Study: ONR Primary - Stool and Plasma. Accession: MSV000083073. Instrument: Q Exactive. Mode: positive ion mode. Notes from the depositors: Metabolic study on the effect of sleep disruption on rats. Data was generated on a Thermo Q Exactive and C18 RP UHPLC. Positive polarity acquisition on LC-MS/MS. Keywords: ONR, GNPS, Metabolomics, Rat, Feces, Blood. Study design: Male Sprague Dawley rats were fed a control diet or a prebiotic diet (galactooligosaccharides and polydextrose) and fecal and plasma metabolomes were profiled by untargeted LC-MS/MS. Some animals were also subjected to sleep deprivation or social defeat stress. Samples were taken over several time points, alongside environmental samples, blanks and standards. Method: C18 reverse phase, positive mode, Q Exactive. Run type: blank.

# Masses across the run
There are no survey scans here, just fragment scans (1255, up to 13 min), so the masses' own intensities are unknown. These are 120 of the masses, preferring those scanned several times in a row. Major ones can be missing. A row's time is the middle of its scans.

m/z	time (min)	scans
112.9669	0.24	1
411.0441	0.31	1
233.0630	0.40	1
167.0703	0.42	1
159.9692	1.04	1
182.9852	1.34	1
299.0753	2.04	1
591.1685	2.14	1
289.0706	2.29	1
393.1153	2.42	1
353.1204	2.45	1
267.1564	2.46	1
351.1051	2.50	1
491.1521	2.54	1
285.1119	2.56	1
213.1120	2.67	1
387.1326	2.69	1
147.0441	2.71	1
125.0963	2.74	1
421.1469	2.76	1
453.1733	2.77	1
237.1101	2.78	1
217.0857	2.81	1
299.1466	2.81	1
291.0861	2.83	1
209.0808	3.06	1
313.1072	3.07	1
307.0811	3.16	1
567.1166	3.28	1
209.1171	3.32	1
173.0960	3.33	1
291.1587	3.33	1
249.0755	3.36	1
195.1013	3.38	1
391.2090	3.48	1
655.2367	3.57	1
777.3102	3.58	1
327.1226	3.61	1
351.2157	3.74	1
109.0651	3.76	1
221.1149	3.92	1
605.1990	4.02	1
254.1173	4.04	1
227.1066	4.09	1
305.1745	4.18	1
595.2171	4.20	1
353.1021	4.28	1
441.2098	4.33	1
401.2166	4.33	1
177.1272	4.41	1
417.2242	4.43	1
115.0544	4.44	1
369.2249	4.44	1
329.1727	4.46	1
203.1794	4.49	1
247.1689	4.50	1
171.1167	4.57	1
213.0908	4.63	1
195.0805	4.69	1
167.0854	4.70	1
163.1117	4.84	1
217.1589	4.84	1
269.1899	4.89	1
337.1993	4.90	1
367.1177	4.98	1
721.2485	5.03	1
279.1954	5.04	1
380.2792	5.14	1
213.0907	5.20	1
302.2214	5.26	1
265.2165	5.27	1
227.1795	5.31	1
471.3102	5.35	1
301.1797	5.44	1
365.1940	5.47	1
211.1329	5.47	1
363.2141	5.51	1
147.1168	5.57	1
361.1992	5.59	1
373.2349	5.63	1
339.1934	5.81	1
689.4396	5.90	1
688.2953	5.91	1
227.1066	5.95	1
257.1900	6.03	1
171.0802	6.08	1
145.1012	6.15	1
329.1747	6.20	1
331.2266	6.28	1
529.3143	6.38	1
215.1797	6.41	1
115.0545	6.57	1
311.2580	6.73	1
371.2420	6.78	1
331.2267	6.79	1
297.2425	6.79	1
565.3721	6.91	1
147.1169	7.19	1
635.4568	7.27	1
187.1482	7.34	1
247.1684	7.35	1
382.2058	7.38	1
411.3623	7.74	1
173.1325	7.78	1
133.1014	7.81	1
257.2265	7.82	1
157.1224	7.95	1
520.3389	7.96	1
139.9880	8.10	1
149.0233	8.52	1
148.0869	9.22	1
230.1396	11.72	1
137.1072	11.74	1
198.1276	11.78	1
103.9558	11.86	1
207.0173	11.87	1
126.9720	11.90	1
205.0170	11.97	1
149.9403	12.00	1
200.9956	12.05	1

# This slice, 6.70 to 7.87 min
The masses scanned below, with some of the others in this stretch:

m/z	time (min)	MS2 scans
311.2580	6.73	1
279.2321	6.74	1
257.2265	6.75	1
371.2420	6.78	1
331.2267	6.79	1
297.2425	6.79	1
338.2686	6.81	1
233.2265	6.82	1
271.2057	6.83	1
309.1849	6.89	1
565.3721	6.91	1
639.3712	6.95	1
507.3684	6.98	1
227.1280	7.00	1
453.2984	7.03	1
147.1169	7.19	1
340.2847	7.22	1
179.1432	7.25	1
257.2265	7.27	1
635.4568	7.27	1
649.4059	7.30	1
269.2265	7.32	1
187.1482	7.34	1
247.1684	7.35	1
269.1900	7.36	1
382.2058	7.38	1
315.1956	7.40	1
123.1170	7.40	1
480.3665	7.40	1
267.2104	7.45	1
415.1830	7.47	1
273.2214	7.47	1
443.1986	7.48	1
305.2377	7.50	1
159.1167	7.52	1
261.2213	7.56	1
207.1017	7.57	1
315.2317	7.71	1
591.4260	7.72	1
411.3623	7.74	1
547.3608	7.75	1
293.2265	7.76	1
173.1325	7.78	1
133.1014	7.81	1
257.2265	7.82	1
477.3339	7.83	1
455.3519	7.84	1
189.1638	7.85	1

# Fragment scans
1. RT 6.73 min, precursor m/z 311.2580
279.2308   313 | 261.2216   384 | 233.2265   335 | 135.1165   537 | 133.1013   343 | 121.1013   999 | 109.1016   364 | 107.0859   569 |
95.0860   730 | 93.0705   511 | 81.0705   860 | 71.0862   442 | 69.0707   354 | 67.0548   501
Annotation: Level 3: related to the [M+H-H2O]+ ion of 8-hydroxy-8-(3-octyloxiran-2-yl)octanoic acid, CCCCCCCCC1OC1C(O)CCCCCCC(=O)O, with +CH2 (+14.0157 Da). That gives C19H35O3+. The scaffold is a hypothesis.
Peak assignments:
- 261.2216 = C18H29O+
- 233.2265 = C17H29+ loss of C2H6O3
- 135.1165 = C10H15+
- 133.1013 = C10H13+
- 121.1013 = C9H13+
- 109.1016 = C8H13+
- 107.0859 = C8H11+
- 95.0860 = C7H11+
- 93.0705 = C7H9+
- 81.0705 = C6H9+
- 71.0862 = C5H11+
- 69.0707 = C5H9+
- 67.0548 = C5H7+

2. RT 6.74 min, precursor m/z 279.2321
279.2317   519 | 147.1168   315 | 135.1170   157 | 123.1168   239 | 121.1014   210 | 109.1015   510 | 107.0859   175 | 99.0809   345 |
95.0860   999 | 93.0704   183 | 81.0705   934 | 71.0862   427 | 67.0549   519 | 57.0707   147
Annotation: Ion formula C18H31O2+; adduct and structure open. Estimated probability 1.00.
Peak assignments:
- 279.2317 = C18H31O2+ precursor
- 147.1168 = C11H15+
- 135.1170 = C10H15+
- 123.1168 = C9H15+
- 121.1014 = C9H13+
- 109.1015 = C8H13+
- 107.0859 = C8H11+
- 99.0809 = C6H11O+
- 95.0860 = C7H11+
- 93.0704 = C7H9+
- 81.0705 = C6H9+
- 71.0862 = C5H11+
- 67.0549 = C5H7+
- 57.0707 = C4H9+

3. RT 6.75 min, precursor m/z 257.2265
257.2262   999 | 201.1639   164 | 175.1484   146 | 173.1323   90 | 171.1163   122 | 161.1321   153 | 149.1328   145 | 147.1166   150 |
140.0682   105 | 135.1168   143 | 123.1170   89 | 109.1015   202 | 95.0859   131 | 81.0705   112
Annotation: Ion formula C19H29+; adduct and structure open. Estimated probability 1.00.
Peak assignments:
- 257.2262 = C19H29+ precursor
- 201.1639 = C15H21+ loss of C4H8
- 175.1484 = C13H19+ loss of C6H10
- 173.1323 = C13H17+ loss of C6H12
- 171.1163 = C13H15+ loss of C6H14
- 161.1321 = C12H17+ loss of C7H12
- 149.1328 = C11H17+
- 147.1166 = C11H15+
- 135.1168 = C10H15+
- 123.1170 = C9H15+
- 109.1015 = C8H13+
- 95.0859 = C7H11+
- 81.0705 = C6H9+

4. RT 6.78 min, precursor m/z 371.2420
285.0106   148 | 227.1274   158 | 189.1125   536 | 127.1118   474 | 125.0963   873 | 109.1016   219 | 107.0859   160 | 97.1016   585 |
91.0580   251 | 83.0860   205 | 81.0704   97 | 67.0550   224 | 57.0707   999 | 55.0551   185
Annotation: Tentative composition C20H35O6+. Estimated probability 0.88.
Peak assignments:
- 227.1274 = C12H19O4+
- 189.1125 = C9H17O4+
- 127.1118 = C8H15O+
- 125.0963 = C8H13O+
- 109.1016 = C8H13+
- 107.0859 = C8H11+
- 97.1016 = C7H13+
- 83.0860 = C6H11+
- 81.0704 = C6H9+
- 67.0550 = C5H7+
- 57.0707 = C4H9+
- 55.0551 = C4H7+

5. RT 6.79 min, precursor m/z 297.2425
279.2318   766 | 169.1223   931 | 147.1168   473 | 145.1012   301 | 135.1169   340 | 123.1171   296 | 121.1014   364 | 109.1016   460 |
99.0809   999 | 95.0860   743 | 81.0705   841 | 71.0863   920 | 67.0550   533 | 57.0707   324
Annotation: Ion formula C18H33O3+; adduct and structure open. Estimated probability 1.00.
Peak assignments:
- 279.2318 = C18H31O2+ loss of H2O
- 169.1223 = C10H17O2+
- 147.1168 = C11H15+
- 145.1012 = C11H13+
- 135.1169 = C10H15+
- 123.1171 = C9H15+
- 121.1014 = C9H13+
- 109.1016 = C8H13+
- 99.0809 = C6H11O+
- 95.0860 = C7H11+
- 81.0705 = C6H9+
- 71.0863 = C5H11+
- 67.0550 = C5H7+
- 57.0707 = C4H9+

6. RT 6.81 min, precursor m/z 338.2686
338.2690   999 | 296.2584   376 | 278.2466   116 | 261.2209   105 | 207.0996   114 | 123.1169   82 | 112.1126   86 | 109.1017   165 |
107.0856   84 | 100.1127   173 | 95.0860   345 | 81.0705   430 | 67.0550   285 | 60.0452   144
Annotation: Ion formula C20H36NO3+; adduct and structure open. Estimated probability 1.00.
Peak assignments:
- 338.2690 = C20H36NO3+ precursor
- 296.2584 = C18H34NO2+ loss of C2H2O
- 261.2209 = C18H29O+ loss of C2H7NO2
- 123.1169 = C9H15+
- 112.1126 = C7H14N+
- 109.1017 = C8H13+
- 107.0856 = C8H11+
- 100.1127 = C6H14N+
- 95.0860 = C7H11+
- 81.0705 = C6H9+
- 67.0550 = C5H7+
- 60.0452 = C2H6NO+

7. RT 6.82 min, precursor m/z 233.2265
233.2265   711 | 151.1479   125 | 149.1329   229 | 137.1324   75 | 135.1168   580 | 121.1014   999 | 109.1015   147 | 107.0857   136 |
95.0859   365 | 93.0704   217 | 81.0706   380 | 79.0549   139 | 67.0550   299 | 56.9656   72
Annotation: Ion formula C17H29+; adduct and structure open. Estimated probability 1.00.
Chance of each structure for C17H30O [M+H-H2O]+:
- heptadeca-7,9,12-trien-6-ol, CCCCC=CCC=CC=CC(O)CCCCC: 0.11
- C=CCCCCCC(O)C=CC=CCCCCC (in silico): 0.04
- not listed: 0.85
Peak assignments:
- 233.2265 = C17H29+ precursor
- 151.1479 = C11H19+ loss of C6H10
- 149.1329 = C11H17+ loss of C6H12
- 137.1324 = C10H17+ loss of C7H12
- 135.1168 = C10H15+ loss of C7H14
- 121.1014 = C9H13+
- 109.1015 = C8H13+
- 107.0857 = C8H11+
- 95.0859 = C7H11+
- 93.0704 = C7H9+
- 81.0706 = C6H9+
- 79.0549 = C6H7+
- 67.0550 = C5H7+

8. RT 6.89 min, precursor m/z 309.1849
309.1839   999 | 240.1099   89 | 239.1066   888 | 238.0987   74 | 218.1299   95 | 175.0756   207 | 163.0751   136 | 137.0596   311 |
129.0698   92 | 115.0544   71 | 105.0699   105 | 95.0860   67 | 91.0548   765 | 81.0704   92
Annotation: Ion formula C21H25O2+; adduct and structure open. Estimated probability 0.99.
Peak assignments:
- 309.1839 = C21H25O2+ precursor
- 239.1066 = C16H15O2+ loss of C5H10
- 218.1299 = C14H18O2+•
- 175.0756 = C11H11O2+
- 163.0751 = C10H11O2+
- 137.0596 = C8H9O2+
- 129.0698 = C10H9+
- 115.0544 = C9H7+
- 105.0699 = C8H9+
- 95.0860 = C7H11+
- 91.0548 = C7H7+
- 81.0704 = C6H9+

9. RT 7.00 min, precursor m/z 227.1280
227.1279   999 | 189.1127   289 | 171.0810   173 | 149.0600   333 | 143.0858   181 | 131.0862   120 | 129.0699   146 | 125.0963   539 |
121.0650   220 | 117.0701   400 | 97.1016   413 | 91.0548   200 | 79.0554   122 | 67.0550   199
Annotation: Ion formula C12H19O4+; adduct and structure open. Estimated probability 0.93.
Peak assignments:
- 227.1279 = C12H19O4+ precursor
- 189.1127 = C9H17O4+ loss of C3H2
- 149.0600 = C9H9O2+
- 143.0858 = C11H11+
- 131.0862 = C10H11+
- 129.0699 = C10H9+
- 125.0963 = C8H13O+
- 121.0650 = C8H9O+
- 117.0701 = C9H9+
- 97.1016 = C7H13+
- 91.0548 = C7H7+
- 67.0550 = C5H7+

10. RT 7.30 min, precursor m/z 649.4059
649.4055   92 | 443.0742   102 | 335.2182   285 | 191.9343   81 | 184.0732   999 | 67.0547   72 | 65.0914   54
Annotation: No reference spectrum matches. Ranked ion formulas (unconfirmed): C35H57N2O9+, score 0.19. Low-mass fragments fit 67.0547 C5H7+.

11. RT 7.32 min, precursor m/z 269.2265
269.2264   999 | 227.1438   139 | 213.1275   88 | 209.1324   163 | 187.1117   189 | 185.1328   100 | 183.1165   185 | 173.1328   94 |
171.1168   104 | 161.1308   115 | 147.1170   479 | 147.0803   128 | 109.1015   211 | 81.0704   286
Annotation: Ion formula C20H29+; adduct and structure open. Estimated probability 0.96.
Chance of each structure:
- C=C1C=C2C=CC3C(CCC4(C)C(C)CCC34)C2CC1 as [M+H]+: 0.10
- CC(C=CC1C(C)=CCCC1(C)C)=CC=CC(C)=CCO as [M+H-H2O]+: 0.05
- not listed: 0.85
Peak assignments:
- 269.2264 = C20H29+ precursor
- 185.1328 = C14H17+ loss of C6H12
- 183.1165 = C14H15+ loss of C6H14
- 173.1328 = C13H17+ loss of C7H12
- 171.1168 = C13H15+ loss of C7H14
- 147.1170 = C11H15+
- 109.1015 = C8H13+
- 81.0704 = C6H9+

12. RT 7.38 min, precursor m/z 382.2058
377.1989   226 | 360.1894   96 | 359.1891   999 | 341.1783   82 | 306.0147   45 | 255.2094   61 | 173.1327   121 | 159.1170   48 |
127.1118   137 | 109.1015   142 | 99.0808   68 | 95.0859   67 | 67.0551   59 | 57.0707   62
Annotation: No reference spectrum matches. Formula: undetermined. Low-mass fragments fit 173.1327 C13H17+, 127.1118 C8H15O+, 109.1015 C8H13+, 99.0808 C6H11O+, 95.0859 C7H11+.

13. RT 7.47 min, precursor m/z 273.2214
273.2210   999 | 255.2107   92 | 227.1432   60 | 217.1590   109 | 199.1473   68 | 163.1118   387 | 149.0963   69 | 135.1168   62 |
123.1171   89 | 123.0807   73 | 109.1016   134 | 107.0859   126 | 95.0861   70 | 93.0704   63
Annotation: Ion formula C19H29O+; adduct and structure open. Estimated probability 1.00.
Peak assignments:
- 273.2210 = C19H29O+ precursor
- 255.2107 = C19H27+ loss of H2O
- 217.1590 = C15H21O+ loss of C4H8
- 163.1118 = C11H15O+
- 149.0963 = C10H13O+
- 135.1168 = C10H15+
- 123.1171 = C9H15+
- 123.0807 = C8H11O+
- 109.1016 = C8H13+
- 107.0859 = C8H11+
- 95.0861 = C7H11+
- 93.0704 = C7H9+

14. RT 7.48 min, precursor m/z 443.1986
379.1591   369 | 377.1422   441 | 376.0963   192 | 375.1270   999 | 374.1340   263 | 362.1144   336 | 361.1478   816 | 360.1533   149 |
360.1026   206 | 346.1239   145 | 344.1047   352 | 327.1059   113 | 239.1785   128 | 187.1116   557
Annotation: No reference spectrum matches. Formula: undetermined.

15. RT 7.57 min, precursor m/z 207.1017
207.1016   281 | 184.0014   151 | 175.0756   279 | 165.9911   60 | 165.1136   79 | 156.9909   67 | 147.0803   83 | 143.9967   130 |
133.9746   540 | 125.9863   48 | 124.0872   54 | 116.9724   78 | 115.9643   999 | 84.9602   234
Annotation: Probably not a sample metabolite as such: calcium adduct ion, CaC6H19N2O3+. Estimated probability 0.52.

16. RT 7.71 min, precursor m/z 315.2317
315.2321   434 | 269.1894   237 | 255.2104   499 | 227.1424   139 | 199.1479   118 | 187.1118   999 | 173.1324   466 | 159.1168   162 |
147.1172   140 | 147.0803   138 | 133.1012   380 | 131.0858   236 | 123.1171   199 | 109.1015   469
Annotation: Tentatively Methyl dehydroabietate, COC(=O)C1(C)CCCC2(C)c3ccc(C(C)C)cc3CCC12 or a related isomer (C21H30O2, [M+H]+). Estimated probability 0.50.
Chance of each structure for C21H30O2 [M+H]+:
- Methyl dehydroabietate, COC(=O)C1(C)CCCC2(C)c3ccc(C(C)C)cc3CCC12: 0.23
- Cc1cc2c(cc1C(C)C)CCC1C(C)(C(=O)O)CCCC21C: 0.03
- not listed: 0.74
Peak assignments:
- 315.2321 = C21H31O2+ precursor
- 255.2104 = C19H27+ loss of C2H4O2
- 227.1424 = C16H19O+ loss of C5H12O
- 199.1479 = C15H19+
- 187.1118 = C13H15O+
- 173.1324 = C13H17+
- 159.1168 = C12H15+
- 147.1172 = C11H15+
- 147.0803 = C10H11O+
- 133.1012 = C10H13+
- 131.0858 = C10H11+
- 123.1171 = C9H15+
- 109.1015 = C8H13+

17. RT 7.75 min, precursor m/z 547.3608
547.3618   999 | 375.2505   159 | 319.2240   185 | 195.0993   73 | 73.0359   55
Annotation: Tentative composition C30H52NaO7+. Estimated probability 0.83.
Chance of each structure for C30H52O7 [M+Na]+:
- CC(CO)C1CCC(C)(C2CCC3(C)OC(C4(C)CCC(C5(C)CCC(C(C)(C)O)O5)O4)CCC3O2)O1 (in silico): 0.06
- CC(C)(O)C1CCC(C)(C2CCC(C)(C3CCC(C4(C)CCC(C5(C)CCC(C(C)(C)O)O5)O4)O3)O2)O1: 0.05
- not listed: 0.89
Peak assignments:
- 547.3618 = C30H52NaO7+ precursor
- 375.2505 = C21H36NaO4+
- 319.2240 = C18H32NaO3+
- 195.0993 = C9H16NaO3+

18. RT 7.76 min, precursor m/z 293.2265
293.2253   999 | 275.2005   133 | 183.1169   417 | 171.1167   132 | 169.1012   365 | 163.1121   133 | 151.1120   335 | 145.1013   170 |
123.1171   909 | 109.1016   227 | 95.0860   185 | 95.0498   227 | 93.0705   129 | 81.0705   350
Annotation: Tentative composition C22H29+. Estimated probability 0.84.
Peak assignments:
- 293.2253 = C22H29+ precursor
- 183.1169 = C14H15+
- 171.1167 = C13H15+
- 169.1012 = C13H13+
- 145.1013 = C11H13+
- 123.1171 = C9H15+
- 109.1016 = C8H13+
- 95.0860 = C7H11+
- 93.0705 = C7H9+
- 81.0705 = C6H9+

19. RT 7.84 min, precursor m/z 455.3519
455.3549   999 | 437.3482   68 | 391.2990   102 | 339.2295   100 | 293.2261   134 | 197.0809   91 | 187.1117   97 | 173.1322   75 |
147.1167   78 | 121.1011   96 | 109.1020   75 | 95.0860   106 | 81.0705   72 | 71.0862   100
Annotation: Ion formula C30H47O3+; adduct and structure open. Estimated probability 0.99.
Peak assignments:
- 455.3549 = C30H47O3+ precursor
- 391.2990 = C28H39O+
- 293.2261 = C22H29+
- 187.1117 = C13H15O+
- 173.1322 = C13H17+
- 147.1167 = C11H15+
- 121.1011 = C9H13+
- 109.1020 = C8H13+
- 95.0860 = C7H11+
- 81.0705 = C6H9+
- 71.0862 = C5H11+

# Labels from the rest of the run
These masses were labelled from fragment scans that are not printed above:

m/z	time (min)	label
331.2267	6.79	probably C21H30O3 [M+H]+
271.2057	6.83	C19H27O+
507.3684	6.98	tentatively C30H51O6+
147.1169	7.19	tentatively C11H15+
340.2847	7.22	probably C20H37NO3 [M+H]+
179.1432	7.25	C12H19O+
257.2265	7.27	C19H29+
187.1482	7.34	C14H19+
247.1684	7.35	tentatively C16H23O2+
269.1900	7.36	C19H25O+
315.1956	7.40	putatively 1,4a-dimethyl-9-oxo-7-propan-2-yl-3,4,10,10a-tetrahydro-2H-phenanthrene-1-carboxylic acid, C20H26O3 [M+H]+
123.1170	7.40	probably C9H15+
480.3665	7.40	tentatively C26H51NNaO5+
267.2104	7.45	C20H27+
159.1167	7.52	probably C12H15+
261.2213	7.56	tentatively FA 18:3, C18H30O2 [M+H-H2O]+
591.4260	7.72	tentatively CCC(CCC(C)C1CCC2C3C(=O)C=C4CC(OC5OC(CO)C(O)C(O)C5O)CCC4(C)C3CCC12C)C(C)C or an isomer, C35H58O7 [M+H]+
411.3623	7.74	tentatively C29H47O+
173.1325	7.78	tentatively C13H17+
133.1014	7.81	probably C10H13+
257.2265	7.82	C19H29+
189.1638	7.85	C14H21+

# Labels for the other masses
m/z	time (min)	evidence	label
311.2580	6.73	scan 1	C19H35O3+
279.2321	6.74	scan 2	C18H31O2+
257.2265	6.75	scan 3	C19H29+
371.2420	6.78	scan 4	tentatively C20H35O6+
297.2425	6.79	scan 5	C18H33O3+
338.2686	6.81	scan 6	C20H36NO3+
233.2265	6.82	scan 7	C17H29+
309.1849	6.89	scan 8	C21H25O2+
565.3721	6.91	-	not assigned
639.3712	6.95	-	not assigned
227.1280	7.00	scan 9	C12H19O4+
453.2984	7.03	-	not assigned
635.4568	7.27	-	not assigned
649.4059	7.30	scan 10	not assigned
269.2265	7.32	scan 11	C20H29+
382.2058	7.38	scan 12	not assigned
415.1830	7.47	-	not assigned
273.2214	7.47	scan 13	C19H29O+
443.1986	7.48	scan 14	not assigned
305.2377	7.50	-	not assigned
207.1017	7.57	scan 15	probably a calcium adduct ion
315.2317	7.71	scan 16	tentatively Methyl dehydroabietate or an isomer, C21H30O2 [M+H]+
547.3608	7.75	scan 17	tentatively C30H52NaO7+
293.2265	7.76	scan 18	tentatively C22H29+
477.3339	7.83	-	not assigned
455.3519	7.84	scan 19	C30H47O3+